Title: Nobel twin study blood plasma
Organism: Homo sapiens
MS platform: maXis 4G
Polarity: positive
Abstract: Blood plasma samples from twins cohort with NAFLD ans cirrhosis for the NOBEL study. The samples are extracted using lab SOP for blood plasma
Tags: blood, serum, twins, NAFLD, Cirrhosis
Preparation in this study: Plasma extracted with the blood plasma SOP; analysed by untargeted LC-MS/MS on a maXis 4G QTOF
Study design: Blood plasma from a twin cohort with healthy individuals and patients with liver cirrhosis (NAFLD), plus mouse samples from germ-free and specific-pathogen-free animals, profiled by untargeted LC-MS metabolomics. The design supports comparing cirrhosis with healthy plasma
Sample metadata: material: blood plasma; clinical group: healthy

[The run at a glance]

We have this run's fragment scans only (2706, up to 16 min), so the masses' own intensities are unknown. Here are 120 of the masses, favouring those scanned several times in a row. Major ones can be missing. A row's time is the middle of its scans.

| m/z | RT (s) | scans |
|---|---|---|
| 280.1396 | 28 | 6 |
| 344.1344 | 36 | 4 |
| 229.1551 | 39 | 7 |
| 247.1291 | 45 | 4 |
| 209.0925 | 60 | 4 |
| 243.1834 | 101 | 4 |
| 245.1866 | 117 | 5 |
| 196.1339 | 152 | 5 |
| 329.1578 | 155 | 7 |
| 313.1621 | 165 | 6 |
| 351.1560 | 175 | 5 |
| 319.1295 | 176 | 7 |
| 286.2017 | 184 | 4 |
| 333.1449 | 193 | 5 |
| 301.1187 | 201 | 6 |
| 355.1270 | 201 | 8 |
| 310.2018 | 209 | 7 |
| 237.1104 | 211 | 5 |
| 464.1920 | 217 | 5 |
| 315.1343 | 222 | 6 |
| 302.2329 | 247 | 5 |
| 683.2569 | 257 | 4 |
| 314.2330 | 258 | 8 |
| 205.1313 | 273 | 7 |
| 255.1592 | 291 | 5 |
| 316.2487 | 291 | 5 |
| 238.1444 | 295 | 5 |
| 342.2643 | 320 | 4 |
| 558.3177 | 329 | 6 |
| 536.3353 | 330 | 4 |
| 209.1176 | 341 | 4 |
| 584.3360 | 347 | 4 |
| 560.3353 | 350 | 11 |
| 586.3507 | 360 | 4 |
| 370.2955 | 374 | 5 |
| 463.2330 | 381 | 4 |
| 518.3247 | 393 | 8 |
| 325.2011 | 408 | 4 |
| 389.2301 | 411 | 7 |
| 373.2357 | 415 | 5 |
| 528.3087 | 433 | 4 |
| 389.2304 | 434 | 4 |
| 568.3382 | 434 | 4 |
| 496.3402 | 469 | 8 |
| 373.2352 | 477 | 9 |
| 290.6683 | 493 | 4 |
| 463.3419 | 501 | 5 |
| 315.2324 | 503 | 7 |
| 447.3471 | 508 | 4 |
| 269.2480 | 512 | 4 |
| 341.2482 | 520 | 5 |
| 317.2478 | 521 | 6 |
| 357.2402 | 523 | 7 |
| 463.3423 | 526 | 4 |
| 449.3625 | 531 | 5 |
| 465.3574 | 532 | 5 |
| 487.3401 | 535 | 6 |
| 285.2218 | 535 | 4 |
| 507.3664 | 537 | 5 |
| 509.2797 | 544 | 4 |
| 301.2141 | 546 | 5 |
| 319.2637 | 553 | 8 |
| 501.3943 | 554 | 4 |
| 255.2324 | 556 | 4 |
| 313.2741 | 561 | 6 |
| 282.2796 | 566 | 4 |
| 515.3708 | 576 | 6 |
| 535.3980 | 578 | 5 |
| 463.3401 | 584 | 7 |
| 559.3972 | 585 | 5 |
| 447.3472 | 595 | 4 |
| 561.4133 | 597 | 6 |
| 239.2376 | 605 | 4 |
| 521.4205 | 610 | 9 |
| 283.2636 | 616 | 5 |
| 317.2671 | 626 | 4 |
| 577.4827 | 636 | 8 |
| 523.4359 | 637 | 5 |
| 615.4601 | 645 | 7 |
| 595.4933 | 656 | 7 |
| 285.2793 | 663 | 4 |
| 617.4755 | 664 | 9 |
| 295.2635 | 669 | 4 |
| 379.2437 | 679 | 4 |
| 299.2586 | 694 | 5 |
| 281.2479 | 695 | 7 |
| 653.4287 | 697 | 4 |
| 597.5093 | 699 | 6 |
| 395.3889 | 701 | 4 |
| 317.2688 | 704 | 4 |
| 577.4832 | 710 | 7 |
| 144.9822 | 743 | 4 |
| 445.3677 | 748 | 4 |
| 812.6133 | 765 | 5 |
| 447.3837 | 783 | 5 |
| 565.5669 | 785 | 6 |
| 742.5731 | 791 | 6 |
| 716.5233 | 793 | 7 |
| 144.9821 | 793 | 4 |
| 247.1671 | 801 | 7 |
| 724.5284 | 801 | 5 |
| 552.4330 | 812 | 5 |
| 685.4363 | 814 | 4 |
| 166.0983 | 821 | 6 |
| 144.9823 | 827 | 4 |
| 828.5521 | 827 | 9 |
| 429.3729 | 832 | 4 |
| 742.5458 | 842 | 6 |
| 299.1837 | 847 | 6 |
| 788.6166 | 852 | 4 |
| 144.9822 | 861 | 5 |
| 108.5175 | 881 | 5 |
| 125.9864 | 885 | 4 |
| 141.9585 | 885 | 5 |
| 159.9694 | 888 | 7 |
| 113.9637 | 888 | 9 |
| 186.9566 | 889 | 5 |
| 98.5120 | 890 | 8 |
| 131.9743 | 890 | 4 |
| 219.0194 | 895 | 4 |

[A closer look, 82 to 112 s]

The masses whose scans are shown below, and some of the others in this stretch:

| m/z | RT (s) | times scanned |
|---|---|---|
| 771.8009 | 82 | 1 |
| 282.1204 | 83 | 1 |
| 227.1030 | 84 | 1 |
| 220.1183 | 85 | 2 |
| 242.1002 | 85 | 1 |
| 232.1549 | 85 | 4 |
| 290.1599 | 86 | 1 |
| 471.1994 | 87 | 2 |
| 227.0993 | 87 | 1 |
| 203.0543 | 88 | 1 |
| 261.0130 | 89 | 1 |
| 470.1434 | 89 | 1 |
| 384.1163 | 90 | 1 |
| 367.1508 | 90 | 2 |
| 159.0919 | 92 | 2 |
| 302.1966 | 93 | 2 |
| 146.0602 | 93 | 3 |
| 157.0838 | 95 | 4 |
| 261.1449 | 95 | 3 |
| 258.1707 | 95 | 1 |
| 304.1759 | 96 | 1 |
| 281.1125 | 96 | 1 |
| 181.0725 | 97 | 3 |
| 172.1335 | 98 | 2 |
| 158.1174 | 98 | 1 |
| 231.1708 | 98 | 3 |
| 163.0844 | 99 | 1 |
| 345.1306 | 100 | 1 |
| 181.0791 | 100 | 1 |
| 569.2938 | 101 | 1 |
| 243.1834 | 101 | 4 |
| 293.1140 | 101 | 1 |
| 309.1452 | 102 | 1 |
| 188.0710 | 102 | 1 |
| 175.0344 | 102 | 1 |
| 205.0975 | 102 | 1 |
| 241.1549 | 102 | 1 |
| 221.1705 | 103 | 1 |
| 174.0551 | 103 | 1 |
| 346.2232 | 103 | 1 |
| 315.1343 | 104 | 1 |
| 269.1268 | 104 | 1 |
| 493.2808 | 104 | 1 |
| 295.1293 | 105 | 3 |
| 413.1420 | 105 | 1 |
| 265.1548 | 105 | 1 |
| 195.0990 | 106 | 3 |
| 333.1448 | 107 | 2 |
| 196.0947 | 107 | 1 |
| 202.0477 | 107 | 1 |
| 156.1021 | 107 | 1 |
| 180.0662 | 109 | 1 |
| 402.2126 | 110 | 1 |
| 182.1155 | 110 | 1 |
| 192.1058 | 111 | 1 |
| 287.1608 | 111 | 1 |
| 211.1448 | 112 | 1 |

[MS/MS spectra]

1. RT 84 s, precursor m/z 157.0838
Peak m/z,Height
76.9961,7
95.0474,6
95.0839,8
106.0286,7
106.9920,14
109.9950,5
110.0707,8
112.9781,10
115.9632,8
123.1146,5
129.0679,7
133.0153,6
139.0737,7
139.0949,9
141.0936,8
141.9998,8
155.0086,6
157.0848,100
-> Losses from the precursor: H2O to 139.0737. By mass alone: 110.0707 C5H8N3+. Possible markers: 110.0707 (histidine immonium).

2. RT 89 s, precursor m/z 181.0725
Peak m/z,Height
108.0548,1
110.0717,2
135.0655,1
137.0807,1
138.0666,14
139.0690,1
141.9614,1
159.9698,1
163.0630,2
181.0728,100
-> C7H8N4O2, seen as [M+H]+. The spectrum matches Theobromine, Cn1cnc2c1c(=O)[nH]c(=O)n2C (MSI level 2). (Organoheterocyclic compounds / Imidazopyrimidines).
Peaks:
  181.0728 C7H9N4O2+ (precursor)
  138.0666 C6H8N3O+ (loss of HNCO)
  110.0717 C5H8N3+ (loss of C2HNO2)
  108.0548 C5H6N3+ (loss of C2H3NO2)

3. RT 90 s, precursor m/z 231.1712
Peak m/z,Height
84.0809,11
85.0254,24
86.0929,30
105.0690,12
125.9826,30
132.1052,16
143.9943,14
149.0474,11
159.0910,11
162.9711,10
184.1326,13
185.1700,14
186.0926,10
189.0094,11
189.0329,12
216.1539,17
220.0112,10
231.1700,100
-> Ion formula probably C11H23N2O3+. This scan alone may not settle the call. Some main peaks are unassigned, so the spectrum may be mixed.

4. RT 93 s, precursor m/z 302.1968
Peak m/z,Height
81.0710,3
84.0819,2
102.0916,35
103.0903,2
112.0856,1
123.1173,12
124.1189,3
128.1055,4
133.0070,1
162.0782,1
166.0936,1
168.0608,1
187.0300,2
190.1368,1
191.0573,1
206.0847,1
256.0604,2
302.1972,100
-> Ion formula probably C15H28NO5+. This scan alone may not settle the call. Confidence 0.78.
Peaks:
  302.1972 C15H28NO5+ (precursor)
  123.1173 C9H15+
  102.0916 C5H12NO+
  84.0819 C5H10N+

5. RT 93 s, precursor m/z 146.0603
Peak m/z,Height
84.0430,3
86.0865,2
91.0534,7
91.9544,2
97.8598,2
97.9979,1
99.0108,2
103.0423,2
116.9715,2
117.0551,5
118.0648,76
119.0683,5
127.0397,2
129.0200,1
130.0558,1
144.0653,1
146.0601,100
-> The ion is C9H8NO+. This scan alone may not settle the call. Confidence 0.98.
Peaks:
  146.0601 C9H8NO+ (precursor)
  118.0648 C8H8N+ (loss of CO)
  91.0534 C7H7+ (loss of C2HNO)

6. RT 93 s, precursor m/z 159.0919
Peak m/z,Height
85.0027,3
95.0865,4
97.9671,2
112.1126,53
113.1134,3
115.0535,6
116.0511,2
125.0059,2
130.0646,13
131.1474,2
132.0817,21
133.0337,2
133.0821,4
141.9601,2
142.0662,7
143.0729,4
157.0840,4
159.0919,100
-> The ion is C10H11N2+. This scan alone may not settle the call.

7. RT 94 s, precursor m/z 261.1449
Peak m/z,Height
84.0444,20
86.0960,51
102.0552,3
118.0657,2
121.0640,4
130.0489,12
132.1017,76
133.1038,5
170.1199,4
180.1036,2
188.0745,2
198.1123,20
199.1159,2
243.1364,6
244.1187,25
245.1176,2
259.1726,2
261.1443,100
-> Putatively gamma-Glutamylleucine (C11H20N2O5, [M+H]+): CC(C)CC(N=C(O)CCC(N)C(=O)O)C(=O)O Regioisomers cannot be ruled out by MS2.
Peaks:
  261.1443 C11H21N2O5+ (precursor)
  244.1187 C11H18NO5+ (loss of NH3)
  198.1123 C10H16NO3+ (loss of CH5NO2)
  132.1017 C6H14NO2+
  102.0552 C4H8NO2+
  86.0960 C5H12N+
  84.0444 C4H6NO+

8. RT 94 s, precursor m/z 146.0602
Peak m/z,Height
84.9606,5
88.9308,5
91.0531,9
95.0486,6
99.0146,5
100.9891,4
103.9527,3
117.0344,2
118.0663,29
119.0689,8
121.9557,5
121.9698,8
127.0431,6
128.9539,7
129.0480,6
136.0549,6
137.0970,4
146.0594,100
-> Ion formula probably C9H8NO+.

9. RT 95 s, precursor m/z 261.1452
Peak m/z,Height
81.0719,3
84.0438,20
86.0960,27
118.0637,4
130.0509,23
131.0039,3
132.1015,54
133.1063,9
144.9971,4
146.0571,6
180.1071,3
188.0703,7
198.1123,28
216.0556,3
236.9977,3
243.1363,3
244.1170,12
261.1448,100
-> [M+H]+ of C11H20N2O5; a weak lead is gamma-Glutamylleucine, CC(C)CC(NC(=O)CCC(N)C(=O)O)C(=O)O or something close to it. Confidence 0.58. Likely class: Carboxylic acids and derivatives.
Possible structures for C11H20N2O5 [M+H]+ (probability):
  gamma-Glutamylleucine, CC(C)CC(NC(=O)CCC(N)C(=O)O)C(=O)O: 35%
  gamma-Glu-Ile, CCC(C)C(NC(=O)CCC(N)C(=O)O)C(=O)O: 26%
  2-[[(4S)-4-amino-4-carboxybutanoyl]amino]hexanoic acid, CCCCC(NC(=O)CCC(N)C(=O)O)C(=O)O: 5%
  none of these: 34%
Peaks:
  261.1448 C11H21N2O5+ (precursor)
  198.1123 C10H16NO3+ (loss of CH5NO2)
  132.1015 C6H14NO2+
  130.0509 C5H8NO3+
  86.0960 C5H12N+
  84.0438 C4H6NO+

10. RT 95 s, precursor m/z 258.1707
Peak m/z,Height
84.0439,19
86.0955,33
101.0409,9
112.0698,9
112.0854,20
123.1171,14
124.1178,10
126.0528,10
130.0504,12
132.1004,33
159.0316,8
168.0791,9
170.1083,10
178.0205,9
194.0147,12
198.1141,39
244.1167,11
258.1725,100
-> By mass alone: 130.0504 C5H8NO3+, 123.1171 C9H15+, 84.0439 C4H6NO+. Possible markers: 84.0439 (glutamate or glutamine fragment).

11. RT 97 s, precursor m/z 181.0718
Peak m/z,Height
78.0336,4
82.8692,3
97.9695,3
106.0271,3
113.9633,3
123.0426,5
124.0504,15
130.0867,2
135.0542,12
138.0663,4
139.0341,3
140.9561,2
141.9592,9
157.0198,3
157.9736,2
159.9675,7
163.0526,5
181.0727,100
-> Ion formula probably C7H9N4O2+.

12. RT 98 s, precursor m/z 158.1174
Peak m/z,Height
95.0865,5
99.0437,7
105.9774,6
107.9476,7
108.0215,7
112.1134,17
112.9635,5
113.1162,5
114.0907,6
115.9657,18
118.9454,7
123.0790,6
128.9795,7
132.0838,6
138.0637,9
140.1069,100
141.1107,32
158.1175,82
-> The ion is C8H16NO2+. Confidence 0.97.
Peaks:
  158.1175 C8H16NO2+ (precursor)
  140.1069 C8H14NO+ (loss of H2O)
  114.0907 C6H12NO+ (loss of C2H4O)
  99.0437 C5H7O2+ (loss of C3H9N)
  95.0865 C7H11+ (loss of CH5NO2)

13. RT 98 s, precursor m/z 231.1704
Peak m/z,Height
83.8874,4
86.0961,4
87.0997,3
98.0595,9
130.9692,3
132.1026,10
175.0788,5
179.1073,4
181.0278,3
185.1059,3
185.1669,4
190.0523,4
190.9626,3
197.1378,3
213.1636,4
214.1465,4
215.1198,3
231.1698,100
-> The ion is C11H23N2O3+.

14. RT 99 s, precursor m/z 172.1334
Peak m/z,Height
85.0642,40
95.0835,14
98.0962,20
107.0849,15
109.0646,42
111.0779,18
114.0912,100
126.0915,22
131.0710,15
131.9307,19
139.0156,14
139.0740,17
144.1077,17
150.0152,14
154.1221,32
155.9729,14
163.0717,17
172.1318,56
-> Losses from the precursor: H2O to 154.1221, C2H6O to 126.0915. Formula candidates: C9H18NO2+, score 0.88. If right, neutral C9H17NO2, [M+H]+. Under C9H18NO2+: assigned ions: 154.1221 C9H16NO+, 126.0915 C7H12NO+, 114.0912 C6H12NO+, 109.0646 C7H9O+, 107.0849 C8H11+, 98.0962 C6H12N+, 85.0642 C5H9O+.

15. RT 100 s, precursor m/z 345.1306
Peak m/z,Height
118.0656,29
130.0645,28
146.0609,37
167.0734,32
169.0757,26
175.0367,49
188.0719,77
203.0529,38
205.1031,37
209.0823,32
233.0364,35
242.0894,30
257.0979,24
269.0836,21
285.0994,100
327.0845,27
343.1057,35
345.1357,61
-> By mass alone: 118.0656 C8H8N+.

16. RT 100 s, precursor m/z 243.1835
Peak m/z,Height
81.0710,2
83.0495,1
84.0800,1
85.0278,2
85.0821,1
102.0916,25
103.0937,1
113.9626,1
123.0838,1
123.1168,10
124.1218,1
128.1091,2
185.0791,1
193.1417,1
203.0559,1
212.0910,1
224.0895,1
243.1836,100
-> By mass alone: 123.1168 C9H15+, 102.0916 C5H12NO+.

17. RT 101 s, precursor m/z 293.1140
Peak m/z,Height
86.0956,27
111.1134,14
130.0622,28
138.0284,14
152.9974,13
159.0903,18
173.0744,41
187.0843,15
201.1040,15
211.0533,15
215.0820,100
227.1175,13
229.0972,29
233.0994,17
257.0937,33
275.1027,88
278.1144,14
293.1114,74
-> Losses from the precursor: H2O to 275.1027, 2 H2O to 257.0937, CH2O2 + H2O to 229.0972.

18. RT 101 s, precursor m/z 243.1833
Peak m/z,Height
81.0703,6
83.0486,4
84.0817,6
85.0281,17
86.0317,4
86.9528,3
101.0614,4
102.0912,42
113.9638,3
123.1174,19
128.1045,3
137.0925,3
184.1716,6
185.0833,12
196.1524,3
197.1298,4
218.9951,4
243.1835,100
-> By mass alone: 123.1174 C9H15+, 102.0912 C5H12NO+, 81.0703 C6H9+.

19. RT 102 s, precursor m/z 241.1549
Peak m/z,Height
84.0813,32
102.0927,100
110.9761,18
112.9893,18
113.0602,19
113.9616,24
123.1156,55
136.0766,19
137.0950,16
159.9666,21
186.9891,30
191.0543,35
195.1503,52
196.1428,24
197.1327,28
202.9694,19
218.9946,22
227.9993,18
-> Losses from the precursor: CH2O2 to 195.1503. By mass alone: 113.0602 C6H9O2+, 84.0813 C5H10N+. Possible markers: 84.0813 (lysine or pipecolate immonium).

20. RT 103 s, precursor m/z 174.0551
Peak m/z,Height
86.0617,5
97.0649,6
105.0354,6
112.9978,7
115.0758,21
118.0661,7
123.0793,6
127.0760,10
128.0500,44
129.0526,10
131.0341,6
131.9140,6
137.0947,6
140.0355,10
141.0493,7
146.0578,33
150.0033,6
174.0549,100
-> Likely formula C10H7NO2 ([M+H]+, ion C10H8NO2+).

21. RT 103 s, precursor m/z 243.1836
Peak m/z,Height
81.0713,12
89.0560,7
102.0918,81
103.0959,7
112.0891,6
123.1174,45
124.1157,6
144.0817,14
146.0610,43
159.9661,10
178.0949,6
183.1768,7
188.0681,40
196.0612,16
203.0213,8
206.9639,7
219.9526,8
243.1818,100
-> By mass alone: 123.1174 C9H15+, 102.0918 C5H12NO+.

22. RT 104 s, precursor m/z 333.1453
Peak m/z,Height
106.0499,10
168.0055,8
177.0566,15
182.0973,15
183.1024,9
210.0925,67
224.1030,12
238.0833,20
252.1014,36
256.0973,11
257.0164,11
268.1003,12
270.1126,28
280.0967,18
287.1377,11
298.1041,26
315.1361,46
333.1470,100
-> By mass alone: 106.0499 C3H8NO3+. Formula candidates: C14H23N4NaO2P+, score 0.11.

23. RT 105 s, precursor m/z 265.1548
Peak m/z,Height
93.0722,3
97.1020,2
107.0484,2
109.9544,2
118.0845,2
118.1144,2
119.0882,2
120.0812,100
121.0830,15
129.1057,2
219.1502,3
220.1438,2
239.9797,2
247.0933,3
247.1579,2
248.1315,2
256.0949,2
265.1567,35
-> Ion formula probably C14H21N2O3+. Another ion of the same compound would help confirm this. Confidence 0.86.
Peaks:
  265.1567 C14H21N2O3+ (precursor)
  120.0812 C8H10N+

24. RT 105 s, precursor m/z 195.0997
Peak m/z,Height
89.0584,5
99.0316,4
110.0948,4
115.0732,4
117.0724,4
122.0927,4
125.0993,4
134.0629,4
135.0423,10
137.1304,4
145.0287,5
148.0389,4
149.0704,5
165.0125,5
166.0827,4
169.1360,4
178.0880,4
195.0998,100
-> Ion formula probably C9H16NaO3+. This scan alone may not settle the call.

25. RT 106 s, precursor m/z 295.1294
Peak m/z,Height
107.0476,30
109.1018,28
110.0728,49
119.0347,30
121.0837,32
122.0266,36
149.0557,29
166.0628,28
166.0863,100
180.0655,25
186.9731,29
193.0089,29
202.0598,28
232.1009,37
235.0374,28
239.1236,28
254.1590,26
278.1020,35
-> [M+H]+ of C14H18N2O5; best candidate, uncertain: Glutamylphenylalanine, NC(CCC(=O)NC(Cc1ccccc1)C(=O)O)C(=O)O.

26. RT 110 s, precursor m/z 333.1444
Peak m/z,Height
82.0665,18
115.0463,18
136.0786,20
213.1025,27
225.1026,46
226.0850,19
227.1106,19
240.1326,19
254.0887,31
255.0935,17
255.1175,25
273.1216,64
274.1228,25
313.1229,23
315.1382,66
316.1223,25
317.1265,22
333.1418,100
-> Unassigned.

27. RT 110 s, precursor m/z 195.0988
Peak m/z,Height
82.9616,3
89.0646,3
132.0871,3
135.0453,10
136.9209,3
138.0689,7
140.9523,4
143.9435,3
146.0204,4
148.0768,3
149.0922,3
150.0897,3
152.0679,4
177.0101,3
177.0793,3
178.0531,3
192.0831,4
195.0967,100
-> Losses from the precursor: CH2O2 to 149.0922. By mass alone: 149.0922 C5H13N2O3+.

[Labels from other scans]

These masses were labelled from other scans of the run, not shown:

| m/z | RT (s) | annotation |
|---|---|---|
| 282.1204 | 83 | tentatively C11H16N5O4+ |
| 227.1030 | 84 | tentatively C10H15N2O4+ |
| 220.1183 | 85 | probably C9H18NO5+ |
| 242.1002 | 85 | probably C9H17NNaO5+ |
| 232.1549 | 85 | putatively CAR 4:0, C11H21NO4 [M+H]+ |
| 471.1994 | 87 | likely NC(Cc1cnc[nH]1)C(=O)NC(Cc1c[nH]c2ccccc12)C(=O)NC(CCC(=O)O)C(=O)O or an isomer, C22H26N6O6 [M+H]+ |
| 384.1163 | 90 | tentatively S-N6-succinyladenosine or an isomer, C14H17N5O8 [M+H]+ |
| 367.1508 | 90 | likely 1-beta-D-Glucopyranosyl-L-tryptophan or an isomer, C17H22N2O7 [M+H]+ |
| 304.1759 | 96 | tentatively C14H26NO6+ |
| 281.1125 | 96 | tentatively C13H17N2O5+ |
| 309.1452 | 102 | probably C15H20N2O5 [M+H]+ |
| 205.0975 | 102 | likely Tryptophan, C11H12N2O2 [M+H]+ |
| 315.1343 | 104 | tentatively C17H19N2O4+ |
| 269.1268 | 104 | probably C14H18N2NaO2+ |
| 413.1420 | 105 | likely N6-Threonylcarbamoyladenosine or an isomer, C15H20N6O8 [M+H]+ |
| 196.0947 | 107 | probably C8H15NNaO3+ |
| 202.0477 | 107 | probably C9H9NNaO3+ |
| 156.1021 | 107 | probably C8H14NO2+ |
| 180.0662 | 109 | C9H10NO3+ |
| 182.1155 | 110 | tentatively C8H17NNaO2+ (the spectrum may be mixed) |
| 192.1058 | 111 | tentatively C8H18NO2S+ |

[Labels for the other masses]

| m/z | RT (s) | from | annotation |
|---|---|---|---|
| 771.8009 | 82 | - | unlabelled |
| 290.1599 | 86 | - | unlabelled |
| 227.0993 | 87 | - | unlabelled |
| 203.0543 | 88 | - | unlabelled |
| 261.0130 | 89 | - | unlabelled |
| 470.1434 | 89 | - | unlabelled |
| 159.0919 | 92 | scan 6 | probably C10H11N2+ |
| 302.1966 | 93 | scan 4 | tentatively C15H28NO5+ |
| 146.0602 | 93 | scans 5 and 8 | probably C9H8NO+ |
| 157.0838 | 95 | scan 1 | unlabelled |
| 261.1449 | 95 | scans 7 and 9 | putatively gamma-Glutamylleucine or an isomer, C11H20N2O5 [M+H]+ |
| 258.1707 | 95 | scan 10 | unlabelled |
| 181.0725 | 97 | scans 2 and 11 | putatively Theobromine, C7H8N4O2 [M+H]+ |
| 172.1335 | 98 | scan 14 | unlabelled |
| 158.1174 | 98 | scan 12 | C8H16NO2+ |
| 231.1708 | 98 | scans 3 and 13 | tentatively C11H23N2O3+ (the spectrum may be mixed) |
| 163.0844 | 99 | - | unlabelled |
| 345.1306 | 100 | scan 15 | unlabelled |
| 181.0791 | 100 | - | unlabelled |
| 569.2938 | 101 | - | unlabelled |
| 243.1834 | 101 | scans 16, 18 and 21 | unlabelled |
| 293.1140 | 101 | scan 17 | unlabelled |
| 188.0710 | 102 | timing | probably [M+H-NH3]+ of the molecule that gives 205.0975 (likely Tryptophan) |
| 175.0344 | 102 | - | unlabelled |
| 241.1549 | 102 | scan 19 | unlabelled |
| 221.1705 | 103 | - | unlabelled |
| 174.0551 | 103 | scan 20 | probably C10H7NO2 [M+H]+ |
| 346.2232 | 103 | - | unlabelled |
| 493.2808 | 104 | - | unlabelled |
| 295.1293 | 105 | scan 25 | tentatively Glutamylphenylalanine, C14H18N2O5 [M+H]+ |
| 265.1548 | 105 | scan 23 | tentatively C14H21N2O3+ |
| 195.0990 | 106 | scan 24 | tentatively C9H16NaO3+ |
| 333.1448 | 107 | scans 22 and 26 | unlabelled |
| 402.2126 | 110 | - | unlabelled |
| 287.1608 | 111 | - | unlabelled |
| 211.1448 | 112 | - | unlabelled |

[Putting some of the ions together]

- At 102 s, 2 masses probably come from one molecule, likely Tryptophan (C11H12N2O2): 205.0975 [M+H]+ and 188.0710 [M+H-NH3]+.